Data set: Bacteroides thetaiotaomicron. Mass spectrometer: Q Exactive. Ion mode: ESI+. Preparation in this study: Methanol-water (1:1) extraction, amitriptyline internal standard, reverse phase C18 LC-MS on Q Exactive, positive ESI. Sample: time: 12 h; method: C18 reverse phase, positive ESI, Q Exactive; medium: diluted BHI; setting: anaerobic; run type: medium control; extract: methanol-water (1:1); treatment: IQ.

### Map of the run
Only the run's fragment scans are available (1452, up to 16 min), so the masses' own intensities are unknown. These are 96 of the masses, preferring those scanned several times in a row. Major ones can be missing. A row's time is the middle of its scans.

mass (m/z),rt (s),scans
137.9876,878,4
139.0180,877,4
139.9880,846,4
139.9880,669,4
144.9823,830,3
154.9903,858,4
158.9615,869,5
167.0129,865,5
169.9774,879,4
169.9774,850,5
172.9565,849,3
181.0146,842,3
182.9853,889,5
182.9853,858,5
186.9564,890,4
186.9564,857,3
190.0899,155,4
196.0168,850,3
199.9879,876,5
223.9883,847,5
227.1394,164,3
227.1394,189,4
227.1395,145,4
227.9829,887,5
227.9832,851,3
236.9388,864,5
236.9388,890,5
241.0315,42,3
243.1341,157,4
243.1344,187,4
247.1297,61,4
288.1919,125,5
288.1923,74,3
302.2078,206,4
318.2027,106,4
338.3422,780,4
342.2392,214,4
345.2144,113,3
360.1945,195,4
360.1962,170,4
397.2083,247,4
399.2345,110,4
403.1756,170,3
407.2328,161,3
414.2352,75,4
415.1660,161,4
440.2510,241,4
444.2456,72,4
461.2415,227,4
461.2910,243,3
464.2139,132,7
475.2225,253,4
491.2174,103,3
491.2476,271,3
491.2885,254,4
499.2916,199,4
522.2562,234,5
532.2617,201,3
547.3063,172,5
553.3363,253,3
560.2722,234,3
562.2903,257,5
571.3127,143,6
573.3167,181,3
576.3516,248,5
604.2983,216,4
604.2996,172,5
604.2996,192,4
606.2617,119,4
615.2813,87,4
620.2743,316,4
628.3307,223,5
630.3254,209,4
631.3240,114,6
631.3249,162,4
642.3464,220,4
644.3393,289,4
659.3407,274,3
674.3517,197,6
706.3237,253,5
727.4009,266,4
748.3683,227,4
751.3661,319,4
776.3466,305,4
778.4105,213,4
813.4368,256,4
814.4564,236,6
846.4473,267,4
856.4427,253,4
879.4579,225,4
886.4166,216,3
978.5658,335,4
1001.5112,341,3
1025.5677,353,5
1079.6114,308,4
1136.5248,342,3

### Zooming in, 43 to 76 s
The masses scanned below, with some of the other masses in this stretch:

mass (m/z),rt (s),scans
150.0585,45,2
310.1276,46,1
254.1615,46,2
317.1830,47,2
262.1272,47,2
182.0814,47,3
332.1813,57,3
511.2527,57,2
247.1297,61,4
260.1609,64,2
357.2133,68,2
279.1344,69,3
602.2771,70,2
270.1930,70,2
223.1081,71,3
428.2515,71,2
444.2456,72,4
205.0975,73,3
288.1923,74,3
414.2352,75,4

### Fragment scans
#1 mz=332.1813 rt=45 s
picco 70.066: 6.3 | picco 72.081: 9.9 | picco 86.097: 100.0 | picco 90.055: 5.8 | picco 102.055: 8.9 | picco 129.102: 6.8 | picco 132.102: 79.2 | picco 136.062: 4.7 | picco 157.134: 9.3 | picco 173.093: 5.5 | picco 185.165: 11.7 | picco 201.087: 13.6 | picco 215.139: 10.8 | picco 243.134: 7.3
Ion C14H26N3O6+, likely [M+H]+ of C14H25N3O6; structure open.
Structure candidates for C14H25N3O6 [M+H]+, most likely first:
- Glu-Ala-Ile, CCC(C)C(NC(=O)C(C)NC(=O)C(N)CCC(=O)O)C(=O)O: 0.06
- Ala-Glu-Ile, CCC(C)C(NC(=O)C(CCC(=O)O)NC(=O)C(C)N)C(=O)O: 0.05
- not listed: 0.89
Peak formulas, by exact mass:
- 70.066: C4H8N+
- 72.081: C4H10N+
- 86.097: C5H12N+
- 90.055: C3H8NO2+
- 102.055: C4H8NO2+
- 129.102: C6H13N2O+
- 132.102: C6H14NO2+
- 157.134: C8H17N2O+
- 173.093: C7H13N2O3+
- 185.165: C10H21N2O+
- 201.087: C8H13N2O4+
- 215.139: C10H19N2O3+
- 243.134: C11H19N2O4+ loss of C3H7NO2

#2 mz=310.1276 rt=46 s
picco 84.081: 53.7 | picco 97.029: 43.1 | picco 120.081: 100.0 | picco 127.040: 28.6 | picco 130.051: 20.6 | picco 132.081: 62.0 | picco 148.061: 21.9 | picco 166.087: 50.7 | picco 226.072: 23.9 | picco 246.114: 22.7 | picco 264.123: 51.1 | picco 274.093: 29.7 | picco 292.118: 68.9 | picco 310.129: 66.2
Best ion formula, uncertain: C15H20NO6+.
Peak formulas, by exact mass:
- 84.081: C5H10N+
- 97.029: C5H5O2+
- 120.081: C8H10N+
- 127.040: C6H7O3+
- 130.051: C5H8NO3+
- 132.081: C9H10N+
- 148.061: C5H10NO4+
- 166.087: C9H12NO2+
- 264.123: C14H18NO4+ loss of CH2O2
- 292.118: C15H18NO5+ loss of H2O
- 310.129: C15H20NO6+ precursor

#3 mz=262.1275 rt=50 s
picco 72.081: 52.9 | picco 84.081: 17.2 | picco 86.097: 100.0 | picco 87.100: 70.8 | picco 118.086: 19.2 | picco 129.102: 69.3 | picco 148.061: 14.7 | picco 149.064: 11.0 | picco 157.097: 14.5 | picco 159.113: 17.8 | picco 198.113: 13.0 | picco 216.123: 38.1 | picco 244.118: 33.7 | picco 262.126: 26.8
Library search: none. No formula scored well. Mass differences fit H2O to 244.118. Small ions: 159.113 C7H15N2O2+, 157.097 C7H13N2O2+, 148.061 C5H10NO4+, 129.102 C6H13N2O+, 118.086 C5H12NO2+, 86.097 C5H12N+, 84.081 C5H10N+, 72.081 C4H10N+. Often a marker: 86.097 (leucine or isoleucine immonium), 84.081 (lysine or pipecolate immonium); isomers are possible.

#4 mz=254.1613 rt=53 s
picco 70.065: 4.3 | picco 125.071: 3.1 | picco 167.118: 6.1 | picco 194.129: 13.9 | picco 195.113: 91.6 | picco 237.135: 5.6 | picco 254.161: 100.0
Tentatively Verpacamide A, NC(N)=NCCCC1NC(=O)C2CCCN2C1=O or a related isomer (C11H19N5O2, [M+H]+). Class: Carboxylic acids and derivatives.
Peak formulas, by exact mass:
- 70.065: C4H8N+
- 167.118: C9H15N2O+ loss of C2H5N3O
- 194.129: C10H16N3O+ loss of CH4N2O
- 195.113: C10H15N2O2+ loss of CH5N3
- 237.135: C11H17N4O2+ loss of NH3
- 254.161: C11H20N5O2+ precursor

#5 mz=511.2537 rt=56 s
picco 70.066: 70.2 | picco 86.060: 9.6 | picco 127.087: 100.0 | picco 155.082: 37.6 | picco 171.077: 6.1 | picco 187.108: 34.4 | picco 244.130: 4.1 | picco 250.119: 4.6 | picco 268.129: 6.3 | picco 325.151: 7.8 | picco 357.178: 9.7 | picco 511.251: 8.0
Tentatively CC(NC(=O)C1CCCN1C(=O)CNC(=O)C1CC(O)CN1C(=O)C1CCCN1C(=O)CN)C(=O)O or a related isomer (C22H34N6O8, [M+H]+). Class: Polypeptides.
Peak formulas, by exact mass:
- 70.066: C4H8N+
- 86.060: C4H8NO+
- 127.087: C6H11N2O+
- 155.082: C7H11N2O2+
- 171.077: C7H11N2O3+
- 187.108: C8H15N2O3+
- 244.130: C10H18N3O4+
- 250.119: C12H16N3O3+
- 268.129: C12H18N3O4+
- 325.151: C14H21N4O5+
- 357.178: C15H25N4O6+
- 511.251: C22H35N6O8+ precursor

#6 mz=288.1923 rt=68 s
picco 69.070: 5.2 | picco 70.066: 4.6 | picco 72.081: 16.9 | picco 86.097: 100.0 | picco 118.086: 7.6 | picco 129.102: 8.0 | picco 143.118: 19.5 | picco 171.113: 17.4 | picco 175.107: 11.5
Tentatively Ile-Gly-Val, CCC(C)C(N)C(=O)NCC(=O)NC(C(=O)O)C(C)C or a related isomer (C13H25N3O4, [M+H]+). Class: Polypeptides.
Peak formulas, by exact mass:
- 69.070: C5H9+
- 70.066: C4H8N+
- 72.081: C4H10N+
- 86.097: C5H12N+
- 118.086: C5H12NO2+
- 129.102: C6H13N2O+
- 143.118: C7H15N2O+
- 171.113: C8H15N2O2+
- 175.107: C7H15N2O3+

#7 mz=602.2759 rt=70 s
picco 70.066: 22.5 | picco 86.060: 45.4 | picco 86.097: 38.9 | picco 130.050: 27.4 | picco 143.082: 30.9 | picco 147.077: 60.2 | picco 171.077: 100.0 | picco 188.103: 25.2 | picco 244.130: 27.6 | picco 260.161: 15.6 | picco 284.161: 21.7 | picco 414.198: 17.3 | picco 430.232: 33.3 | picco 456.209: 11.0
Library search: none. No formula scored well. Small ions: 171.077 C7H11N2O3+, 147.077 C5H11N2O3+, 143.082 C6H11N2O2+, 130.050 C5H8NO3+, 86.097 C5H12N+, 86.060 C4H8NO+, 70.066 C4H8N+. Often a marker: 86.097 (leucine or isoleucine immonium), 70.066 (proline immonium); isomers are possible.

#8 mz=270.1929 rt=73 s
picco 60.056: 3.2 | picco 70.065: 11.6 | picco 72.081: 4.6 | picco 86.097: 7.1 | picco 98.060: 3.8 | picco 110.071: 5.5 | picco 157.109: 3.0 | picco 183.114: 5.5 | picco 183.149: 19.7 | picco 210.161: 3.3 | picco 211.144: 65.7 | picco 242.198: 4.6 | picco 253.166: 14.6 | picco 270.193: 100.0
Tentatively cyclo(L-Leu-Arg), CC(C)CC1NC(=O)C(CCCNC(=N)N)NC1=O or a related isomer (C12H23N5O2, [M+H]+). Class: Carboxylic acids and derivatives.
Structure candidates for C12H23N5O2 [M+H]+, most likely first:
- cyclo(L-Leu-Arg), CC(C)CC1NC(=O)C(CCCNC(=N)N)NC1=O: 0.36
- CCC(C)C1NC(=O)C(CCCNC(=N)N)NC1=O (in silico): 0.08
- not listed: 0.56
Peak formulas, by exact mass:
- 70.065: C4H8N+
- 72.081: C4H10N+
- 86.097: C5H12N+
- 98.060: C5H8NO+
- 110.071: C5H8N3+
- 157.109: C6H13N4O+
- 183.114: C9H15N2O2+ loss of C3H9N3
- 183.149: C10H19N2O+ loss of C2H5N3O
- 210.161: C11H20N3O+ loss of CH4N2O
- 211.144: C11H19N2O2+ loss of CH5N3
- 242.198: C11H24N5O+ loss of CO
- 253.166: C12H21N4O2+ loss of NH3
- 270.193: C12H24N5O2+ precursor

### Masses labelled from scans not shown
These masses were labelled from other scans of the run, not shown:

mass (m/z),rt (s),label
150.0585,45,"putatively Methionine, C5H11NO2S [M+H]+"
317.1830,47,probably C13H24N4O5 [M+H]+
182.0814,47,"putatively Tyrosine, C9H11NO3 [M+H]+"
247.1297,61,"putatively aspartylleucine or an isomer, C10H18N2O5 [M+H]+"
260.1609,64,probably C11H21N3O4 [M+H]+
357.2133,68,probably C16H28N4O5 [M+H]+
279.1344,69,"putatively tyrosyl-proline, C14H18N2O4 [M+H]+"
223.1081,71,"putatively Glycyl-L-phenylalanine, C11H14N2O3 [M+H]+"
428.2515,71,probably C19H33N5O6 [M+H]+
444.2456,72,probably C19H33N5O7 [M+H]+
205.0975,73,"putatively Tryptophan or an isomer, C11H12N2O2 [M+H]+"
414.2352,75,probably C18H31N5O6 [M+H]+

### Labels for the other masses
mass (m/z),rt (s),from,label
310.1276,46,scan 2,tentatively C15H20NO6+
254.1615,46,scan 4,"tentatively Verpacamide A or an isomer, C11H19N5O2 [M+H]+"
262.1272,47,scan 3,unassigned
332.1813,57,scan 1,probably C14H25N3O6 [M+H]+
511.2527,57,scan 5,"tentatively CC(NC(=O)C1CCCN1C(=O)CNC(=O)C1CC(O)CN1C(=O)C1CCCN1C(=O)CN)C(=O)O or an isomer, C22H34N6O8 [M+H]+"
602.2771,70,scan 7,unassigned
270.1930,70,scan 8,"tentatively cyclo(L-Leu-Arg) or an isomer, C12H23N5O2 [M+H]+"
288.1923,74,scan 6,"tentatively Ile-Gly-Val or an isomer, C13H25N3O4 [M+H]+"